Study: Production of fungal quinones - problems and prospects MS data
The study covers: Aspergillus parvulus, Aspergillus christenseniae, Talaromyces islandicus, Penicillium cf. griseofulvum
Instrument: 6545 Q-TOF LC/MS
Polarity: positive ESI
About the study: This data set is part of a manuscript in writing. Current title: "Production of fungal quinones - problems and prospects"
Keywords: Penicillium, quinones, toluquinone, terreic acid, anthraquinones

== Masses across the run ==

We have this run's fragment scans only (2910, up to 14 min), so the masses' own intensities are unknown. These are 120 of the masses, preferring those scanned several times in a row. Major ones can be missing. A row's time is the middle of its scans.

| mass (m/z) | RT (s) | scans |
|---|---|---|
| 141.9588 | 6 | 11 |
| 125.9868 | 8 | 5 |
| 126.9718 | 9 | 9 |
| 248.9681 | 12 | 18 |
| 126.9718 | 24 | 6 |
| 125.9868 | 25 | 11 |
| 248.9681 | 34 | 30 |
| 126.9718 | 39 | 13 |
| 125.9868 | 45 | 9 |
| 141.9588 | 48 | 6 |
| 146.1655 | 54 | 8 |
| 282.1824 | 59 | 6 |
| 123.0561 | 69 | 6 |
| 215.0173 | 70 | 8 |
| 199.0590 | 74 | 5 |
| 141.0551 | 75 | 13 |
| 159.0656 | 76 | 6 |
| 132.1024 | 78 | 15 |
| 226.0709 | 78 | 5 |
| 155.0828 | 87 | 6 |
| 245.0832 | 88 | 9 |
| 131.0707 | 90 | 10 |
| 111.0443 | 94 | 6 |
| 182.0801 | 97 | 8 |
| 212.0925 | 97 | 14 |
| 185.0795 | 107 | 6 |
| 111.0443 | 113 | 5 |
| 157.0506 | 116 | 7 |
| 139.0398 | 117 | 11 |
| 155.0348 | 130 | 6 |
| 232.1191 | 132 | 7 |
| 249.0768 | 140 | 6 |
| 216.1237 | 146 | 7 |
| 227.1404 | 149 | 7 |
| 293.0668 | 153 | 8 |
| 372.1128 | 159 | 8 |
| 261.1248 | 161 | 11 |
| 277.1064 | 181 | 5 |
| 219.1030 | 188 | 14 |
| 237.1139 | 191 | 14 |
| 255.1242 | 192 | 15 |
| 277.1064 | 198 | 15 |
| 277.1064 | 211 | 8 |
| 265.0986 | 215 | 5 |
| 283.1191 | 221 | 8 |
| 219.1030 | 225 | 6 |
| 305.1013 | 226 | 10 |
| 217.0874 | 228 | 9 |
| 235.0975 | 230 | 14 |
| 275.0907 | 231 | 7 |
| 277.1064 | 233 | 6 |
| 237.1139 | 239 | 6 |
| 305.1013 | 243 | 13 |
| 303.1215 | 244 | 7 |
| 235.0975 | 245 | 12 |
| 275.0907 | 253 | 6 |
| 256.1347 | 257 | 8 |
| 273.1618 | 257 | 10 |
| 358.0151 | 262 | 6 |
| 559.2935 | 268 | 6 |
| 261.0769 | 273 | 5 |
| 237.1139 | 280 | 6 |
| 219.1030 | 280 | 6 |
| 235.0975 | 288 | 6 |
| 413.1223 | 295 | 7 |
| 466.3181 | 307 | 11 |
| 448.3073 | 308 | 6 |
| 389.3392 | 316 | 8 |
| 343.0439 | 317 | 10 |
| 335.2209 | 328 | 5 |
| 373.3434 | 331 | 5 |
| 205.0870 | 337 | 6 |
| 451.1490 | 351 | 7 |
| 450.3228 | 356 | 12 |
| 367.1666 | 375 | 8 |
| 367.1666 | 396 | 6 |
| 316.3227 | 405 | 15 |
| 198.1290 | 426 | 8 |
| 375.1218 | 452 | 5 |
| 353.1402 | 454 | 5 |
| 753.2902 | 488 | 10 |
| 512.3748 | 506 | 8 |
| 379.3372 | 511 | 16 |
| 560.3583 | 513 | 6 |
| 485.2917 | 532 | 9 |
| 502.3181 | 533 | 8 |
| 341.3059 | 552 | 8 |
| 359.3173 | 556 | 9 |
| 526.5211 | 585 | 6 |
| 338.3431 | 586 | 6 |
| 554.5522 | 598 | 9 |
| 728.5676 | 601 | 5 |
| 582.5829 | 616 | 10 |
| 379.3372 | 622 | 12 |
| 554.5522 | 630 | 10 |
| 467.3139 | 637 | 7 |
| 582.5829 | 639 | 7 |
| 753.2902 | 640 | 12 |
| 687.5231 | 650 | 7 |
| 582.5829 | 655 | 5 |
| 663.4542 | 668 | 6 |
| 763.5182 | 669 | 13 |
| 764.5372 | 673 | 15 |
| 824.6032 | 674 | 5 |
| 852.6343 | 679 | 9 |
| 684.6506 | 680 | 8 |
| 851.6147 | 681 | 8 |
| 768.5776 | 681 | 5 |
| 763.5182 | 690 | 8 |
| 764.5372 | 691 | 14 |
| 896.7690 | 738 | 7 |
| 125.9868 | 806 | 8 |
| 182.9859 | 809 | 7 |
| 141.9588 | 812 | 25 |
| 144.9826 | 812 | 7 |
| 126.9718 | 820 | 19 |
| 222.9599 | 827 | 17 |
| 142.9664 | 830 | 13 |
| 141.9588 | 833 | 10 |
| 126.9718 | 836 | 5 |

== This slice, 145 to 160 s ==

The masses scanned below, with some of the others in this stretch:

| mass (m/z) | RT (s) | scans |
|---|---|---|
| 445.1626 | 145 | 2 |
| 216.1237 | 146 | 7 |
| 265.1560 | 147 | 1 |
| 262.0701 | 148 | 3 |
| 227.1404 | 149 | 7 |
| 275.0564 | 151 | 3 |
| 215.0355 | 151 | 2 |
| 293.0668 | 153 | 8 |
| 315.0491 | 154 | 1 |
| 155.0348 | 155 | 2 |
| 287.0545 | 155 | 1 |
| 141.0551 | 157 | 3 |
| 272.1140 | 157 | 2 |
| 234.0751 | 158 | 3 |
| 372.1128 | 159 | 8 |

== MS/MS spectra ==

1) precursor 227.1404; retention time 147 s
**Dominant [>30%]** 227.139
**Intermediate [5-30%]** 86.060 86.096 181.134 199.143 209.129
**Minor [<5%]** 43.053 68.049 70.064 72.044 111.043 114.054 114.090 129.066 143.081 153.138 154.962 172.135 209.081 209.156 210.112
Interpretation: Likely formula C11H18N2O3 ([M+H]+, ion C11H19N2O3+). Estimated probability 0.94. Likely class: Carboxylic acids and derivatives.
Fragment ions:
227.139: precursor
210.112: C11H16NO3+ (loss of NH3)
209.129: C11H17N2O2+ (loss of H2O)
199.143: C10H19N2O2+ (loss of CO)
181.134: C10H17N2O+ (loss of CH2O2)
153.138: C9H17N2+ (loss of C2H2O3)
129.066: C5H9N2O2+ (loss of C6H10O)
114.054: C5H8NO2+
86.096: C5H12N+
86.060: C4H8NO+
70.064: C4H8N+
68.049: C4H6N+
Candidates for C11H18N2O3 [M+H]+, with the chance of each:
CC(C)CC1NC(=O)C2C(O)CCN2C1=O, p=0.27
cyclo(L-Leu-L-4-Hyp), CC(C)CC1NC(=O)C2CC(O)CN2C1=O, p=0.12
cyclo(2-Hydroxy-Pro-Leu), CC(C)CC1NC(=O)C2(O)CCCN2C1=O, p=0.09
CCC(C)C1NC(=O)C2C(O)CCN2C1=O, p=0.06
CC(C)CC1N=C(O)C2CCC(O)N2C1=O, p=0.06
other, p=0.40

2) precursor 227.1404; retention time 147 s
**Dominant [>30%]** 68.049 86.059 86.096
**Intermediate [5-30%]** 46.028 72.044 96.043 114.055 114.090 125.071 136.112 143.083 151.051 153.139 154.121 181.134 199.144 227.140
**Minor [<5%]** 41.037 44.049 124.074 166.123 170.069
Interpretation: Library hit: cyclo(L-Leu-L-4-Hyp); C11H18N2O3; [M+H]+; CC(C)CC1NC(=O)C2CC(O)CN2C1=O. No standard was run, so an isomer is possible. (Organic acids and derivatives / Carboxylic acids and derivatives).
Fragment ions:
227.140: precursor
199.144: C10H19N2O2+ (loss of CO)
181.134: C10H17N2O+ (loss of CH2O2)
154.121: C9H16NO+ (loss of C2H3NO2)
153.139: C9H17N2+ (loss of C2H2O3)
136.112: C9H14N+ (loss of C2H5NO3)
114.090: C6H12NO+
114.055: C5H8NO2+
86.096: C5H12N+
86.059: C4H8NO+
72.044: C3H6NO+
68.049: C4H6N+
44.049: C2H6N+

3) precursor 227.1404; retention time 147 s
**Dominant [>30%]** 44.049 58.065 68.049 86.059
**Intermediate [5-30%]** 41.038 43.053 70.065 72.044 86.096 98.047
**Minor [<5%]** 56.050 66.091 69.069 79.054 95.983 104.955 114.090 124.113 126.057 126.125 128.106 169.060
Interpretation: Likely formula C11H18N2O3 ([M+H]+, ion C11H19N2O3+). Estimated probability 0.95. Likely class: Carboxylic acids and derivatives.
Fragment ions:
169.060: C7H9N2O3+ (loss of C4H10)
114.090: C6H12NO+
86.096: C5H12N+
86.059: C4H8NO+
79.054: C6H7+
72.044: C3H6NO+
70.065: C4H8N+
68.049: C4H6N+
58.065: C3H8N+
56.050: C3H6N+
44.049: C2H6N+
41.038: C3H5+
Candidates for C11H18N2O3 [M+H]+, with the chance of each:
cyclo(L-Leu-L-4-Hyp), CC(C)CC1NC(=O)C2CC(O)CN2C1=O, p=0.36
CC(C)CC1NC(=O)C2C(O)CCN2C1=O, p=0.06
CC(C)CC1N=C(O)C2CCC(O)N2C1=O, p=0.06
other, p=0.52

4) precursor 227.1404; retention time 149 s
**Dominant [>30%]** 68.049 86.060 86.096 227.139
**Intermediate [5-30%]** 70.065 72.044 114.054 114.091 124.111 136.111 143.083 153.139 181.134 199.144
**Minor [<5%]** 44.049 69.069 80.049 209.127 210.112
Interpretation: Level 2: cyclo(L-Leu-L-4-Hyp) | C11H18N2O3 | [M+H]+ | CC(C)CC1NC(=O)C2CC(O)CN2C1=O Isomers are not excluded. Belongs to Organic acids and derivatives / Carboxylic acids and derivatives.
Fragment ions:
227.139: precursor
210.112: C11H16NO3+ (loss of NH3)
199.144: C10H19N2O2+ (loss of CO)
181.134: C10H17N2O+ (loss of CH2O2)
153.139: C9H17N2+ (loss of C2H2O3)
136.111: C9H14N+ (loss of C2H5NO3)
124.111: C8H14N+
114.091: C6H12NO+
114.054: C5H8NO2+
86.096: C5H12N+
86.060: C4H8NO+
80.049: C5H6N+
72.044: C3H6NO+
68.049: C4H6N+
44.049: C2H6N+

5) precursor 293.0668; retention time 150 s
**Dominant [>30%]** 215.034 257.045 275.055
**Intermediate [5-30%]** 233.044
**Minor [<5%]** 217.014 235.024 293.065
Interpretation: Likely formula C14H12O7 ([M+H]+, ion C14H13O7+). Estimated probability 0.99.
Fragment ions:
293.065: precursor
275.055: C14H11O6+ (loss of H2O)
257.045: C14H9O5+ (loss of 2 H2O)
233.044: C12H9O5+ (loss of C2H4O2)
215.034: C12H7O4+ (loss of C2H6O3)
Candidates for C14H12O7 [M+H]+, with the chance of each:
CC(=O)CC(O)c1coc2cc(O)cc(C(=O)O)c2c1=O, p=0.17
other, p=0.83

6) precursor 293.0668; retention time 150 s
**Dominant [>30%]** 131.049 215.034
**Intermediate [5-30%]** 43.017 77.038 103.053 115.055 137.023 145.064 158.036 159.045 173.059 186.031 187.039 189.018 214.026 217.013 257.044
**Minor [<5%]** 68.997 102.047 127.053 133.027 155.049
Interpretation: Likely formula C14H12O7 ([M+H]+, ion C14H13O7+). Estimated probability 0.96.
Fragment ions:
257.044: C14H9O5+ (loss of 2 H2O)
215.034: C12H7O4+ (loss of C2H6O3)
187.039: C11H7O3+
186.031: C11H6O3+•
173.059: C11H9O2+
155.049: C11H7O+
145.064: C10H9O+
137.023: C7H5O3+
133.027: C8H5O2+
131.049: C9H7O+
115.055: C9H7+
103.053: C8H7+
77.038: C6H5+
68.997: C3HO2+
43.017: C2H3O+
Candidates for C14H12O7 [M+H]+, with the chance of each:
CC(=O)CC(O)c1coc2cc(O)cc(C(=O)O)c2c1=O, p=0.23
3,4,5-triacetylphthalic acid, CC(=O)c1cc(C(=O)O)c(C(=O)O)c(C(C)=O)c1C(C)=O, p=0.03
other, p=0.74

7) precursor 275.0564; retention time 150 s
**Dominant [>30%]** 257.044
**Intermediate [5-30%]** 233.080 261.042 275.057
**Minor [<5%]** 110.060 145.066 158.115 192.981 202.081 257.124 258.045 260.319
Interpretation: Likely formula C14H10O6 ([M+H]+, ion C14H11O6+). Estimated probability 0.70.
Fragment ions:
257.044: C14H9O5+ (loss of H2O)
Candidates for C14H10O6 [M+H]+, with the chance of each:
Swertianin, COc1cc(O)c2c(=O)c3c(O)c(O)ccc3oc2c1, p=0.13
other, p=0.87

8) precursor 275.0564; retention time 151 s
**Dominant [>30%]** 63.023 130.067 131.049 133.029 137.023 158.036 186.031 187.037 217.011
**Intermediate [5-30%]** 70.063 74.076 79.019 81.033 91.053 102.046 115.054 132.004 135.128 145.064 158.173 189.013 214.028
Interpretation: The ion is C14H11O6+. Estimated probability 0.95.
Fragment ions:
187.037: C11H7O3+ (loss of C3H4O3)
186.031: C11H6O3+•
158.036: C10H6O2+•
145.064: C10H9O+
137.023: C7H5O3+
131.049: C9H7O+
115.054: C9H7+
102.046: C8H6+•
81.033: C5H5O+
63.023: C5H3+
Candidates for C14H10O6 [M+H]+, with the chance of each:
Isofuranonaphthoquinone B, COc1c(O)cc2c(c1O)C(=O)c1c(coc1C)C2=O, p=0.07
COc1cc(O)c2c(c1O)C(=O)c1oc(C)cc1C2=O, p=0.04
other, p=0.89

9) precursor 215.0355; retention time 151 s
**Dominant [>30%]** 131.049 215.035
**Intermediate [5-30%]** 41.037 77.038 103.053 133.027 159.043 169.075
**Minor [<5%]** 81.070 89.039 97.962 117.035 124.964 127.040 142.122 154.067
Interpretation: Best ion formula, uncertain: C12H7O4+. Estimated probability 0.75.
Fragment ions:
215.035: precursor
159.043: C10H7O2+ (loss of C2O2)
131.049: C9H7O+ (loss of C3O3)
Candidates for C12H6O4 [M+H]+, with the chance of each:
5-phenylcyclohex-5-ene-1,2,3,4-tetrone, O=c1cc(-c2ccccc2)c(=O)c(=O)c1=O, p=0.13
3-(5-oxofuran-2-ylidene)-1-benzofuran-2-one, O=C1C=CC(=C2C(=O)Oc3ccccc32)O1, p=0.04
other, p=0.83

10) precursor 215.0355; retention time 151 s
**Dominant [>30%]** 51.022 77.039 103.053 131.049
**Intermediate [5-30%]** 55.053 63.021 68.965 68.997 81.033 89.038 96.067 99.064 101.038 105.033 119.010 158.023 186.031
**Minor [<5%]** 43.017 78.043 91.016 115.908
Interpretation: Best ion formula, uncertain: C12H7O4+.

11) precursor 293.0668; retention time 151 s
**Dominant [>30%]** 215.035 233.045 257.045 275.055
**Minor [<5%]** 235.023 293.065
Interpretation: Likely formula C14H12O7 ([M+H]+, ion C14H13O7+). Estimated probability 0.99.
Fragment ions:
293.065: precursor
275.055: C14H11O6+ (loss of H2O)
257.045: C14H9O5+ (loss of 2 H2O)
235.023: C11H7O6+ (loss of C3H6O)
233.045: C12H9O5+ (loss of C2H4O2)
Candidates for C14H12O7 [M+H]+, with the chance of each:
CC(=O)CC(O)c1coc2cc(O)cc(C(=O)O)c2c1=O, p=0.17
other, p=0.83

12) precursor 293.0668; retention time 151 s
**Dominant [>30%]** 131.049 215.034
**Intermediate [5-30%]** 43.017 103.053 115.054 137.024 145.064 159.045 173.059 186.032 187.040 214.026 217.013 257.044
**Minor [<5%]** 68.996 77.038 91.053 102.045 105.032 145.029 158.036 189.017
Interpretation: Likely formula C14H12O7 ([M+H]+, ion C14H13O7+). Estimated probability 0.96.
Fragment ions:
257.044: C14H9O5+ (loss of 2 H2O)
215.034: C12H7O4+ (loss of C2H6O3)
186.032: C11H6O3+•
173.059: C11H9O2+
145.064: C10H9O+
145.029: C9H5O2+
131.049: C9H7O+
115.054: C9H7+
105.032: C7H5O+
103.053: C8H7+
77.038: C6H5+
43.017: C2H3O+
Candidates for C14H12O7 [M+H]+, with the chance of each:
CC(=O)CC(O)c1coc2cc(O)cc(C(=O)O)c2c1=O, p=0.23
3,4,5-triacetylphthalic acid, CC(=O)c1cc(C(=O)O)c(C(=O)O)c(C(C)=O)c1C(C)=O, p=0.03
other, p=0.74

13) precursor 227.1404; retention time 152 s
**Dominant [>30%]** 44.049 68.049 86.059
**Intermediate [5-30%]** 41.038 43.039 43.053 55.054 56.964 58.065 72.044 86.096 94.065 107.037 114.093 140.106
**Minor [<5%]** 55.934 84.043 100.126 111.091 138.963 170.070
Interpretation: Likely formula C11H18N2O3 ([M+H]+, ion C11H19N2O3+). Estimated probability 0.94.
Fragment ions:
140.106: C8H14NO+ (loss of C3H5NO2)
94.065: C6H8N+
86.096: C5H12N+
86.059: C4H8NO+
84.043: C4H6NO+
72.044: C3H6NO+
68.049: C4H6N+
58.065: C3H8N+
55.054: C4H7+
44.049: C2H6N+
43.053: C3H7+
41.038: C3H5+
Candidates for C11H18N2O3 [M+H]+, with the chance of each:
cyclo(L-Leu-L-4-Hyp), CC(C)CC1NC(=O)C2CC(O)CN2C1=O, p=0.36
CC(C)CC1NC(=O)C2C(O)CCN2C1=O, p=0.06
CC(C)CC1N=C(O)C2CCC(O)N2C1=O, p=0.06
other, p=0.52

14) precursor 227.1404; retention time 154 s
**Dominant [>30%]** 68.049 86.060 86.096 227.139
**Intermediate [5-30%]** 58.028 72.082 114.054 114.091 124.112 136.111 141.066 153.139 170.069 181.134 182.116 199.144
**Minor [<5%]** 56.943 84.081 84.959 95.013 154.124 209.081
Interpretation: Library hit: cyclo(L-Leu-L-4-Hyp); C11H18N2O3; [M+H]+; CC(C)CC1NC(=O)C2CC(O)CN2C1=O. No standard was run, so an isomer is possible. Belongs to Organic acids and derivatives / Carboxylic acids and derivatives.
Fragment ions:
227.139: precursor
199.144: C10H19N2O2+ (loss of CO)
182.116: C10H16NO2+ (loss of CH3NO)
181.134: C10H17N2O+ (loss of CH2O2)
153.139: C9H17N2+ (loss of C2H2O3)
136.111: C9H14N+ (loss of C2H5NO3)
124.112: C8H14N+
114.091: C6H12NO+
114.054: C5H8NO2+
86.096: C5H12N+
86.060: C4H8NO+
68.049: C4H6N+

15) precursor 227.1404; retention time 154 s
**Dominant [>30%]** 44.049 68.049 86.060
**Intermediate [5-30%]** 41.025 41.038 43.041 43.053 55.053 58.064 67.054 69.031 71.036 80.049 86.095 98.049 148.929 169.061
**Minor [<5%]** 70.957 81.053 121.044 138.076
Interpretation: Likely formula C11H18N2O3 ([M+H]+, ion C11H19N2O3+). Estimated probability 0.92. Likely class: Carboxylic acids and derivatives.
Fragment ions:
169.061: C7H9N2O3+ (loss of C4H10)
86.095: C5H12N+
86.060: C4H8NO+
80.049: C5H6N+
68.049: C4H6N+
67.054: C5H7+
58.064: C3H8N+
55.053: C4H7+
44.049: C2H6N+
43.053: C3H7+
41.038: C3H5+
Candidates for C11H18N2O3 [M+H]+, with the chance of each:
cyclo(L-Leu-L-4-Hyp), CC(C)CC1NC(=O)C2CC(O)CN2C1=O, p=0.35
CC(C)CC1NC(=O)C2C(O)CCN2C1=O, p=0.06
CC(C)CC1N=C(O)C2CCC(O)N2C1=O, p=0.06
other, p=0.53

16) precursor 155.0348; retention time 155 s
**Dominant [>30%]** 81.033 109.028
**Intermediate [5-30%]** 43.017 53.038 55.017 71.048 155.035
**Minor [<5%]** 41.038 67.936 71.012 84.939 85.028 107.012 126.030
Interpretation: Likely formula C7H6O4 ([M+H]+, ion C7H7O4+). Estimated probability 0.96.
Fragment ions:
155.035: precursor
109.028: C6H5O2+ (loss of CH2O2)
81.033: C5H5O+ (loss of C2H2O3)
71.048: C4H7O+ (loss of C3O3)
71.012: C3H3O2+ (loss of C4H4O2)
55.017: C3H3O+
53.038: C4H5+
Candidates for C7H6O4 [M+H]+, with the chance of each:
2,5-dihydroxybenzoic acid, O=C(O)c1cc(O)ccc1O, p=0.12
2,3-Dihydroxybenzoic acid, O=C(O)c1cccc(O)c1O, p=0.12
2,4-Dihydroxybenzoic acid, O=C(O)c1ccc(O)cc1O, p=0.08
6-methyl-2-oxopyran-3-carboxylic acid, Cc1ccc(C(=O)O)c(=O)o1, p=0.07
2,5,6-trihydroxycyclohepta-2,4,6-trien-1-one, O=c1cc(O)c(O)ccc1O, p=0.04
other, p=0.57

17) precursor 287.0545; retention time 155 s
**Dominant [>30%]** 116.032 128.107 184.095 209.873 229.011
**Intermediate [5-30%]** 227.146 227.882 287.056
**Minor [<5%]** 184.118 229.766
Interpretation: The ion is C13H12NaO6+. Another ion of the same compound would help confirm this. Much of the strong signal is not assigned to this ion.

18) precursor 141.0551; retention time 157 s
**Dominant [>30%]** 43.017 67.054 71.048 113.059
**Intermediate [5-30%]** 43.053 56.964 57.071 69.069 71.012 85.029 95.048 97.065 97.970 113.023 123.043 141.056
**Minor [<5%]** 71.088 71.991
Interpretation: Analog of 4-hydroxyphenylacetic acid (O=C(O)Cc1ccc(O)cc1); mass difference -12.0000, -C. Ion C7H9O3+, neutral C7H8O3. Treat the relationship as a lead only.
Fragment ions:
113.059: C6H9O2+ (loss of CO)
97.065: C6H9O+ (loss of CO2)
95.048: C6H7O+ (loss of CH2O2)
71.048: C4H7O+ (loss of C3H2O2)
69.069: C5H9+ (loss of C2O3)
67.054: C5H7+ (loss of C2H2O3)
43.017: C2H3O+ (loss of C5H6O2)

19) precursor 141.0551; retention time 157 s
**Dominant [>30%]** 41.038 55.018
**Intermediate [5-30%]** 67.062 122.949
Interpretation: Best ion formula, uncertain: C7H9O3+. Estimated probability 0.88.
Fragment ions:
55.018: C3H3O+ (loss of C4H6O2)
41.038: C3H5+
Candidates for C7H8O3 [M+H]+, with the chance of each:
1-ethenoxyethenyl prop-2-enoate, C=COC(=C)OC(=O)C=C, p=0.06
ethenyl 3-oxopent-4-enoate, C=COC(=O)CC(=O)C=C, p=0.03
prop-2-enoyl but-3-enoate, C=CCC(=O)OC(=O)C=C, p=0.03
other, p=0.88

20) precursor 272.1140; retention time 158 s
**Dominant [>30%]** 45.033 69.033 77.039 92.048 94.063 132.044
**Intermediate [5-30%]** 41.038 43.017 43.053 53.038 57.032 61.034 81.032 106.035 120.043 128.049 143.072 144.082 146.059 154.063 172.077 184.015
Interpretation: Tentatively O=C(O)c1ccccc1NCC(O)C(O)C(O)CO (C12H17NO6, [M+H]+). Estimated probability 0.70. Likely class: Benzene and substituted derivatives.
Fragment ions:
146.059: C9H8NO+
132.044: C8H6NO+
128.049: C9H6N+
120.043: C7H6NO+
92.048: C6H6N+
81.032: C5H5O+
77.039: C6H5+
69.033: C4H5O+
57.032: C3H5O+
53.038: C4H5+
45.033: C2H5O+
43.017: C2H3O+
41.038: C3H5+
Candidates for C12H17NO6 [M+H]+, with the chance of each:
O=C(O)c1ccccc1NCC(O)C(O)C(O)CO, p=0.70
other, p=0.30

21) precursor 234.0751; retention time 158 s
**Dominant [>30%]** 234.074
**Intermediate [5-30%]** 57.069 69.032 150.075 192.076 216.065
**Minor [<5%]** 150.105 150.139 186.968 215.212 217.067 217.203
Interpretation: Best ion formula, uncertain: C10H13NNaO4+. This scan alone may not settle the call.

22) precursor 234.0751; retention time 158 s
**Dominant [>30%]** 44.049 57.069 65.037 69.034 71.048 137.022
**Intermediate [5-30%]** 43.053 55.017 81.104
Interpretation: Best ion formula, uncertain: C10H13NNaO4+. This scan alone may not settle the call. Estimated probability 0.71.
Fragment ions:
71.048: C4H7O+
69.034: C4H5O+
57.069: C4H9+
55.017: C3H3O+
44.049: C2H6N+

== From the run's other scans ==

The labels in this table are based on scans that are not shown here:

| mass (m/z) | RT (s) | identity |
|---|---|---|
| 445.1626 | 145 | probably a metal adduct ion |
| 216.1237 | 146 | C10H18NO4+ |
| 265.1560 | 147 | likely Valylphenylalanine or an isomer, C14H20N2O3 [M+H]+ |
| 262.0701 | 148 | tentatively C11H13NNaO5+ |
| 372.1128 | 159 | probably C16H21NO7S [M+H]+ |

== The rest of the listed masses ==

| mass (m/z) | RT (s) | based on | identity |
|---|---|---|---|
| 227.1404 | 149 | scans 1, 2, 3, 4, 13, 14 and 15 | putatively cyclo(L-Leu-L-4-Hyp) or an isomer, C11H18N2O3 [M+H]+ |
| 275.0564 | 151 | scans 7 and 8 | probably C14H10O6 [M+H]+ |
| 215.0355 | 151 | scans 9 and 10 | tentatively C12H7O4+ |
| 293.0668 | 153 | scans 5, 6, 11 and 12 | probably C14H12O7 [M+H]+ |
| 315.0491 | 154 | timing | probably [M+Na]+ of the molecule that gives 293.0668 (C14H12O7) |
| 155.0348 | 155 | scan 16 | probably C7H6O4 [M+H]+ |
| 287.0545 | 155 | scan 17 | probably C13H12NaO6+ (the spectrum may be mixed) |
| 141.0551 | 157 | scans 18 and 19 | C7H9O3+ |
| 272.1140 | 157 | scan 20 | tentatively O=C(O)c1ccccc1NCC(O)C(O)C(O)CO, C12H17NO6 [M+H]+ |
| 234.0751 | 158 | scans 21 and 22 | tentatively C10H13NNaO4+ |

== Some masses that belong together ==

- At 153 s, 2 masses probably come from one molecule, C14H12O7: 293.0668 [M+H]+ and 315.0491 [M+Na]+.